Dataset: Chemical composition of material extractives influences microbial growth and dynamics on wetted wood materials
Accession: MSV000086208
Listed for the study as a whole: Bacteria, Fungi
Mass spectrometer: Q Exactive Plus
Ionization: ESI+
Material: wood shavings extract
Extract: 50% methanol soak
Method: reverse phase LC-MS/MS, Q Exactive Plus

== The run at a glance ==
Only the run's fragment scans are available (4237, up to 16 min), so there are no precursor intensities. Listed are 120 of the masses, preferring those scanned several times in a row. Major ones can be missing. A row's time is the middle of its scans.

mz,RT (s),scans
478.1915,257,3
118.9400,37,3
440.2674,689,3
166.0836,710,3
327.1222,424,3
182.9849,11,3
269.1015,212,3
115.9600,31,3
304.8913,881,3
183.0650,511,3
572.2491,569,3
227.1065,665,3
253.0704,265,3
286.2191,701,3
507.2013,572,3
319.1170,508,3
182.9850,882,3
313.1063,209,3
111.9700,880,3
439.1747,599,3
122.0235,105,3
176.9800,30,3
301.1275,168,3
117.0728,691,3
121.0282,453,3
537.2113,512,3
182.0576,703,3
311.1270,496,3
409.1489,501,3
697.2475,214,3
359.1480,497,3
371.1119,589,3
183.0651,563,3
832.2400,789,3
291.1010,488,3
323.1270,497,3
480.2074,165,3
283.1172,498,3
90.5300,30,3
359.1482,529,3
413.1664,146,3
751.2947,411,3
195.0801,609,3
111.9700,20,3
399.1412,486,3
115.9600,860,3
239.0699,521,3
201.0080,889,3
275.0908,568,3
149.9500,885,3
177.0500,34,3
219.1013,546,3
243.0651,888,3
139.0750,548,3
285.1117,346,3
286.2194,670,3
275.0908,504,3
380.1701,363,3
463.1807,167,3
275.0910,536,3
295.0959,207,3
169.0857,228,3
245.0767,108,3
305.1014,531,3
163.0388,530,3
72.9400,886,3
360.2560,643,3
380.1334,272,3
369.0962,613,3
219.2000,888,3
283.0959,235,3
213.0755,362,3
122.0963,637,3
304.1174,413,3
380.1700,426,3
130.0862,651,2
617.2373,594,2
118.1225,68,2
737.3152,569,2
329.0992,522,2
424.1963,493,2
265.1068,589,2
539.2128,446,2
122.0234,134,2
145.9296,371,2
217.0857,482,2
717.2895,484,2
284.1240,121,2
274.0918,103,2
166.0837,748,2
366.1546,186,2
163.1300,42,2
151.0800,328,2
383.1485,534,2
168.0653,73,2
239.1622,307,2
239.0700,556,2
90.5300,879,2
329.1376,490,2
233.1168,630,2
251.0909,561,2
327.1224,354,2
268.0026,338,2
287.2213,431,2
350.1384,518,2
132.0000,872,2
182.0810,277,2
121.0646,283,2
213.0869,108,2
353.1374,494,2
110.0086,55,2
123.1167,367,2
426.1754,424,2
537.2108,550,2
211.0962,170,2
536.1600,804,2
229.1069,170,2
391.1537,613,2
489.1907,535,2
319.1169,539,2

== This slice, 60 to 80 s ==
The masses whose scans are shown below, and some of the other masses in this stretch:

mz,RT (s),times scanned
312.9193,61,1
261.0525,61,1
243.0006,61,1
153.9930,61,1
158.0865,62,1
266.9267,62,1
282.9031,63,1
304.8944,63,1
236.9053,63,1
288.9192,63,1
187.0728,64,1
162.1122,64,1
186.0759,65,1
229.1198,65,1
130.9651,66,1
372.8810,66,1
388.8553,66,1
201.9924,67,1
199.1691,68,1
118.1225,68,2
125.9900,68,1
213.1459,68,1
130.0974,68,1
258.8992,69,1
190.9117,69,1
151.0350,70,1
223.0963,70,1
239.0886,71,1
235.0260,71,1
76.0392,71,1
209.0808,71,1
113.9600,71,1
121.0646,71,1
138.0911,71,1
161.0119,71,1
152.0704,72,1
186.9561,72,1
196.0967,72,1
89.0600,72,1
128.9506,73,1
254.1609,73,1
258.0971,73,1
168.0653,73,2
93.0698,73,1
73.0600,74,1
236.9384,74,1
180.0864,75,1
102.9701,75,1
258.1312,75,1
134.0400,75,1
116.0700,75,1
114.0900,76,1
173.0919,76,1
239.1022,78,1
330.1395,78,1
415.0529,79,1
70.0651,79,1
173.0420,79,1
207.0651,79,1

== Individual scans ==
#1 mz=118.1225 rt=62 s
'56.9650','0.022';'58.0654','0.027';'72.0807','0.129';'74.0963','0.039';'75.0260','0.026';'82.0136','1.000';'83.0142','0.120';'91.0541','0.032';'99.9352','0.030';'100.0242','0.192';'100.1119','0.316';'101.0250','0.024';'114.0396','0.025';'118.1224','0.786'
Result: Ion formula C6H16NO+; adduct and structure open. Much of the strong signal is not assigned to this ion.

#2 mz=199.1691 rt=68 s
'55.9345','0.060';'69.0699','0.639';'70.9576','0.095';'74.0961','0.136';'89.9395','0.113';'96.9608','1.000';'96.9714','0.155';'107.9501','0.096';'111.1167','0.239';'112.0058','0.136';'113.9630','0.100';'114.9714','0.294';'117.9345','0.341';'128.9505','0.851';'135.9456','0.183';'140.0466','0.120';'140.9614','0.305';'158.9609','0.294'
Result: Ion formula probably C12H23O2+. Much of the strong signal is not assigned to this ion.

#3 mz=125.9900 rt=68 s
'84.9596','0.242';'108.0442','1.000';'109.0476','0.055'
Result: Likely inorganic or metal-containing ion. This scan alone may not settle the call.

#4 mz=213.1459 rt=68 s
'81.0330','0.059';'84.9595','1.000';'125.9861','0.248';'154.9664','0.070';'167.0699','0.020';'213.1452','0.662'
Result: Likely inorganic or metal-containing ion.

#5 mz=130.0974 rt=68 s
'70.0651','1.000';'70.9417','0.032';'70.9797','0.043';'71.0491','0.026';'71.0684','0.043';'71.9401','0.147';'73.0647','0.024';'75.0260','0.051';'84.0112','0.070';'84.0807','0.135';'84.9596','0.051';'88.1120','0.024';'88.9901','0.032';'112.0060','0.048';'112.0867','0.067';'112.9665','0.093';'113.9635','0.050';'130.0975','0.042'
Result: Ion formula probably C5H12N3O+. Possibly formed in the source.
Annotated peaks:
  70.0651 = C4H8N+
  112.0867 = C5H10N3+
  130.0975 = C5H12N3O+ precursor

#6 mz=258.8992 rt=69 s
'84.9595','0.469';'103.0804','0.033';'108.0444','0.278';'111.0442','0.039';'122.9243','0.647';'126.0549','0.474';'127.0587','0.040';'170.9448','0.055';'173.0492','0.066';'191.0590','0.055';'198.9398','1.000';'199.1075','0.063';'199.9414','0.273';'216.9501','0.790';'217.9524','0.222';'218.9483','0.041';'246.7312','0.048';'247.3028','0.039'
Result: Likely inorganic or metal-containing ion.

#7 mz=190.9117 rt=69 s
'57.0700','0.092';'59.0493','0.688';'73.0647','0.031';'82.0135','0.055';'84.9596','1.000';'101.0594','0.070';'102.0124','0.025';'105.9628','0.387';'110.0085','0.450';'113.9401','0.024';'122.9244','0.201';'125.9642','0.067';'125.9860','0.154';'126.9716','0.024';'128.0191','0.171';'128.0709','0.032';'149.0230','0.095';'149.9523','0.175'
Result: Likely inorganic or metal-containing ion.

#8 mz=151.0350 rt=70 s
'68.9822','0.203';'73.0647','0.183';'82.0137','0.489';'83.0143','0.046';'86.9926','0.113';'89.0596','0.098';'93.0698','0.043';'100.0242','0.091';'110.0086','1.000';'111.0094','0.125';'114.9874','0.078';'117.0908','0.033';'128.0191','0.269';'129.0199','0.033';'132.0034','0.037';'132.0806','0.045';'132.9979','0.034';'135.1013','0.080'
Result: Formula: undetermined. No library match.

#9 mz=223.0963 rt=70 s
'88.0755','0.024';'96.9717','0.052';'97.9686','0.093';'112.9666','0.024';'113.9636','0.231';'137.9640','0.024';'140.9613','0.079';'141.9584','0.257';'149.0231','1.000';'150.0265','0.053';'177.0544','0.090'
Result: Likely Diethyl phthalate, CCOC(=O)c1ccccc1C(=O)OCC or a close isomer (C12H14O4, [M+H]+).
Structure candidates for C12H14O4 [M+H]+, most likely first:
  Diethyl phthalate, CCOC(=O)c1ccccc1C(=O)OCC: 0.47
  none of these: 0.53
Annotated peaks:
  149.0231 = C8H5O3+
  177.0544 = C10H9O3+

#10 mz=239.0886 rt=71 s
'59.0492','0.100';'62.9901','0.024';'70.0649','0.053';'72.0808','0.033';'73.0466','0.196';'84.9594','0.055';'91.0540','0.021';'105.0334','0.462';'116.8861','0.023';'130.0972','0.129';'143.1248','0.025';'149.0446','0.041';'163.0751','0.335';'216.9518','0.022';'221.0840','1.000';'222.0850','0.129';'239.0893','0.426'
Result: Ion formula C10H16NaO5+; adduct and structure open. Another ion of the same compound would help confirm this.

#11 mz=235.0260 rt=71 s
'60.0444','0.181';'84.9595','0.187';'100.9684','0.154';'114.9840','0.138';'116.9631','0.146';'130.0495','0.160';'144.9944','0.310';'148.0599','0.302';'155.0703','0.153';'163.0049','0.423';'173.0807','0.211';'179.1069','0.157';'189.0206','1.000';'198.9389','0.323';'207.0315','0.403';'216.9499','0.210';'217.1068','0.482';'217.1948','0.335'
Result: Likely metal adduct ion.

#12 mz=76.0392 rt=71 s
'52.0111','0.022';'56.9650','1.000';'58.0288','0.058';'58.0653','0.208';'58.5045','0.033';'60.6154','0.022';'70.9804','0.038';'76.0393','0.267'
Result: Ion formula probably C2H6NO2+. Much of the strong signal is not assigned to this ion.

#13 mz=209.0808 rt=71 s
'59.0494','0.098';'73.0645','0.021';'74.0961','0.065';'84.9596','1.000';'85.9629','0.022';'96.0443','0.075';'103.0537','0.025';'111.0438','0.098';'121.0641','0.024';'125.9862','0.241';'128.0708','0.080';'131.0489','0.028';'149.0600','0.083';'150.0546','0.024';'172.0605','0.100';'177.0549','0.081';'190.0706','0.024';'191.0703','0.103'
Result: Ion formula probably C11H13O4+. Much of the strong signal is not assigned to this ion.

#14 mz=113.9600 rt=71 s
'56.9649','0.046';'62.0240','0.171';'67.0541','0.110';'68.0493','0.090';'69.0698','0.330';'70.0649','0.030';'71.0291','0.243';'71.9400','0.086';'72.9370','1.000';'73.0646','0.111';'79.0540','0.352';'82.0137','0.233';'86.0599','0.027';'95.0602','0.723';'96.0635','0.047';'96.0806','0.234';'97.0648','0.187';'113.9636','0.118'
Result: Formula: undetermined. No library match.

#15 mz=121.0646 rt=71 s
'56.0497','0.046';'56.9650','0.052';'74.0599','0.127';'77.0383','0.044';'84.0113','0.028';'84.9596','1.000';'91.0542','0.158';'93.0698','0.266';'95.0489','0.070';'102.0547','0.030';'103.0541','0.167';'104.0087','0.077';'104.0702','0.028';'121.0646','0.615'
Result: Ion formula C8H9O+; adduct and structure open.

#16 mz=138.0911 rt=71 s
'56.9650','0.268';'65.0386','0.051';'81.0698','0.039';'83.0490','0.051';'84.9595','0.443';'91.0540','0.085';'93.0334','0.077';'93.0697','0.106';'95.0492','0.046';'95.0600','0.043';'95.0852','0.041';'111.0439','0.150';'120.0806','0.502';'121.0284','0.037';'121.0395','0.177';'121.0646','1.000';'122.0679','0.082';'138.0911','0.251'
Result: Ion C8H12NO+, likely [M+H]+ of C8H11NO; structure open.
Structure candidates for C8H11NO [M+H]+, most likely first:
  Tyramine, NCCc1ccc(O)cc1: 0.13
  none of these: 0.87
Annotated peaks:
  65.0386 = C5H5+
  83.0490 = C5H7O+
  91.0540 = C7H7+
  93.0334 = C6H5O+
  93.0697 = C7H9+
  95.0492 = C6H7O+
  95.0852 = C7H11+
  120.0806 = C8H10N+
  121.0646 = C8H9O+
  138.0911 = C8H12NO+ precursor

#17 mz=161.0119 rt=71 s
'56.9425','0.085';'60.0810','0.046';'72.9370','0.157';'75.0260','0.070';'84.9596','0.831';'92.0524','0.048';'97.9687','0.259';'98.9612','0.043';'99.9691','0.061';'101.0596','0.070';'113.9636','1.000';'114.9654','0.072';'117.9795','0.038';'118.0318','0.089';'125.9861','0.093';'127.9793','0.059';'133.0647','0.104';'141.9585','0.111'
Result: Likely inorganic or metal-containing ion.

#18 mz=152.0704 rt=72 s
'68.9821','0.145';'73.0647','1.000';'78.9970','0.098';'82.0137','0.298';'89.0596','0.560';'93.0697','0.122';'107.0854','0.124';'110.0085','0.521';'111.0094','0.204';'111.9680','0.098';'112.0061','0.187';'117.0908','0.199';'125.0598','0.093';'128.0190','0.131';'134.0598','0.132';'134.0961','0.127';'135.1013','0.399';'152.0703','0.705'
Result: Ion C8H10NO2+, likely [M+H]+ of C8H9NO2; structure open.

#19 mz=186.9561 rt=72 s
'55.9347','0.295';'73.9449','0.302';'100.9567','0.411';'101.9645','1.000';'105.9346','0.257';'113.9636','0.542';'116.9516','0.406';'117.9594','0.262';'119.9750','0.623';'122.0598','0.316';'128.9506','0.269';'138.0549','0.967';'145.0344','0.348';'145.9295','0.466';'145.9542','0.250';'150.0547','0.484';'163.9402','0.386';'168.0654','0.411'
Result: Likely inorganic or metal-containing ion.

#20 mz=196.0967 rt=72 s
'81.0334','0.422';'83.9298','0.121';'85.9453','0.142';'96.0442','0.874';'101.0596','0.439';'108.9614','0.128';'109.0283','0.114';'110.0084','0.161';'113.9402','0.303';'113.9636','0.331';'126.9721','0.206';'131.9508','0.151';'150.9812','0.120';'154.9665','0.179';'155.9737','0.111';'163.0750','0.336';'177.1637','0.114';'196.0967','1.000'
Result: Ion C10H14NO3+, likely [M+H]+ of C10H13NO3; structure open.

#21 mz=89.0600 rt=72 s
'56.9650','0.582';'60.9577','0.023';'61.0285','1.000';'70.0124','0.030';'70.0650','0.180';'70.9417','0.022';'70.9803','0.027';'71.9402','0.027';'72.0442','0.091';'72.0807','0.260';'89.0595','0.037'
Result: Mass differences fit C2H4 to 61.0285. Fragments with one fitting formula: 61.0285 C2H5O2+. Formula: undetermined. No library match.

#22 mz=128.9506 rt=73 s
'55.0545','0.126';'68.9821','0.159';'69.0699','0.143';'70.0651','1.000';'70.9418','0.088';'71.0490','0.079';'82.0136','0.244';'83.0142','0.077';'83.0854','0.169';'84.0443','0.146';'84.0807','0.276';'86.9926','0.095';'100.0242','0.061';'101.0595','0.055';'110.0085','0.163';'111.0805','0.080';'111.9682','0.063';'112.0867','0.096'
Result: Formula: undetermined. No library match.

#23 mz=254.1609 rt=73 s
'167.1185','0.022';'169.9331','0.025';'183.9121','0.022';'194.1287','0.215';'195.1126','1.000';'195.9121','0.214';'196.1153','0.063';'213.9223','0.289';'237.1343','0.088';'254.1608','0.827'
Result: [M+H]+ of C11H19N5O2; a weak lead is Verpacamide A, NC(N)=NCCCC1NC(=O)C2CCCN2C1=O or something close to it.
Annotated peaks:
  194.1287 = C10H16N3O+
  195.1126 = C10H15N2O2+
  237.1343 = C11H17N4O2+
  254.1608 = C11H20N5O2+ precursor

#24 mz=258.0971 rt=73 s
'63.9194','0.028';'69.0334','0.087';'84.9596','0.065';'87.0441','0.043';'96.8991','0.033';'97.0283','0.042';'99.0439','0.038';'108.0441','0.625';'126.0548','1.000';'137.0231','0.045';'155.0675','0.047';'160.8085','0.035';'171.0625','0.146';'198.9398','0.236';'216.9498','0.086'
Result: Ion formula probably C11H16NO6+.
Structure candidates for C11H15NO6 [M+H]+, most likely first:
  Cc1c(O)c(=O)ccn1C1OC(CO)C(O)C1O: 0.38
  none of these: 0.62
Annotated peaks:
  69.0334 = C4H5O+
  87.0441 = C4H7O2+
  97.0283 = C5H5O2+
  108.0441 = C6H6NO+
  126.0548 = C6H8NO2+
  137.0231 = C7H5O3+

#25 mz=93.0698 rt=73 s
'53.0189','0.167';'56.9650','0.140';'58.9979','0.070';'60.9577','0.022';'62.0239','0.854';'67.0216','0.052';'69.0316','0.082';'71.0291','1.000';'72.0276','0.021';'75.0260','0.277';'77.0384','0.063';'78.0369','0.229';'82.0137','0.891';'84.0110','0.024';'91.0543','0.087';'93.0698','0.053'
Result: Ion formula probably C7H9+. Possibly formed in the source. Much of the strong signal is not assigned to this ion.

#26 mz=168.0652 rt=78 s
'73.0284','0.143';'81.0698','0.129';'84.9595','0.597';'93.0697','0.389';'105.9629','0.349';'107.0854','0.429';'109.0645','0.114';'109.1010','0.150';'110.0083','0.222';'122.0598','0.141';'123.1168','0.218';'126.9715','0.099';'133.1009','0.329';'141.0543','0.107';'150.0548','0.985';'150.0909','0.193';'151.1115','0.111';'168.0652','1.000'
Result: Ion formula C8H10NO3+; adduct and structure open.

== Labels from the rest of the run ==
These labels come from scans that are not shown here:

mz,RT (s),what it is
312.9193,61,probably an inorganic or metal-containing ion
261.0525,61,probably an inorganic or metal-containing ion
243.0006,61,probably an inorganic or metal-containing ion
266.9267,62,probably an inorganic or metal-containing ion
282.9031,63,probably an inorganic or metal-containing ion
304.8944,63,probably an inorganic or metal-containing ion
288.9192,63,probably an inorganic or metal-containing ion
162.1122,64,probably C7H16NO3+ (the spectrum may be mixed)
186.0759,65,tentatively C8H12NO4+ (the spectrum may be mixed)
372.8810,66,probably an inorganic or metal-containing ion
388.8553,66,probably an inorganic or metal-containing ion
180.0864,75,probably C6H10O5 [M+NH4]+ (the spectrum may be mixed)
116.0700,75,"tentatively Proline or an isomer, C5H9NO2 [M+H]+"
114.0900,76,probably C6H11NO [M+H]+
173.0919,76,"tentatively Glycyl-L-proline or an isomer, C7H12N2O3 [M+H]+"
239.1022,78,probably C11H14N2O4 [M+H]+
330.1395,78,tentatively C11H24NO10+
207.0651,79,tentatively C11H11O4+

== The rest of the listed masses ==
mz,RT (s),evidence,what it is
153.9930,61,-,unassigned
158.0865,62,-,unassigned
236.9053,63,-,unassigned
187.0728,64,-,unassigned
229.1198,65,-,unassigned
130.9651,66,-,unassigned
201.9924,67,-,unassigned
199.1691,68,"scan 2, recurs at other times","tentatively C12H23O2+ (the spectrum may be mixed) (perhaps background, or a peak's tail)"
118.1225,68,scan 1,probably C6H16NO+ (the spectrum may be mixed)
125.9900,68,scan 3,probably an inorganic or metal-containing ion
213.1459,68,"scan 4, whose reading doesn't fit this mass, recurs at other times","unassigned (perhaps background, or a peak's tail)"
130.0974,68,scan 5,tentatively C5H12N3O+
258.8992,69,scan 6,probably an inorganic or metal-containing ion
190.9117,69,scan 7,probably an inorganic or metal-containing ion
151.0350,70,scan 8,unassigned
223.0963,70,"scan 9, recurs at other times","likely Diethyl phthalate or an isomer, C12H14O4 [M+H]+, usually a lab contaminant (perhaps background, or a peak's tail)"
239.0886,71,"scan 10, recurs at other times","probably C10H16NaO5+ (perhaps background, or a peak's tail)"
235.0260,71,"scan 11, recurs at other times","probably a metal adduct ion (perhaps background, or a peak's tail)"
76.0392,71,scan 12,tentatively C2H6NO2+ (the spectrum may be mixed)
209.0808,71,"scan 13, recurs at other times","tentatively C11H13O4+ (the spectrum may be mixed) (perhaps background, or a peak's tail)"
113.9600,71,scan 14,unassigned
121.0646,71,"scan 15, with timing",probably [M+H-NH3]+ of the molecule that gives 138.0911 (C8H11NO)
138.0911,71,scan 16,probably C8H11NO [M+H]+
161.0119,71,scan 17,probably an inorganic or metal-containing ion
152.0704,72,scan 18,probably C8H9NO2 [M+H]+
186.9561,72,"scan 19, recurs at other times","probably an inorganic or metal-containing ion (perhaps background, or a peak's tail)"
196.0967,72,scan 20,probably C10H13NO3 [M+H]+
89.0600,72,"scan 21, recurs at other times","unassigned (perhaps background, or a peak's tail)"
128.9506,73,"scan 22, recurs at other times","unassigned (perhaps background, or a peak's tail)"
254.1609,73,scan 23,"tentatively Verpacamide A or an isomer, C11H19N5O2 [M+H]+"
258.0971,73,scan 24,tentatively C11H16NO6+
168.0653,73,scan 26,probably C8H10NO3+
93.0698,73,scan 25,tentatively C7H9+ (the spectrum may be mixed)
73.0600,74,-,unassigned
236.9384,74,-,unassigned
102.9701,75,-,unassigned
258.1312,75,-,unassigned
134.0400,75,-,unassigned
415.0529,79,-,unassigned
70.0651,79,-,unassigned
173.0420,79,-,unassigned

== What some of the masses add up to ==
- At 71 s, 2 masses probably come from one molecule, C8H11NO: 138.0911 [M+H]+ and 121.0646 [M+H-NH3]+.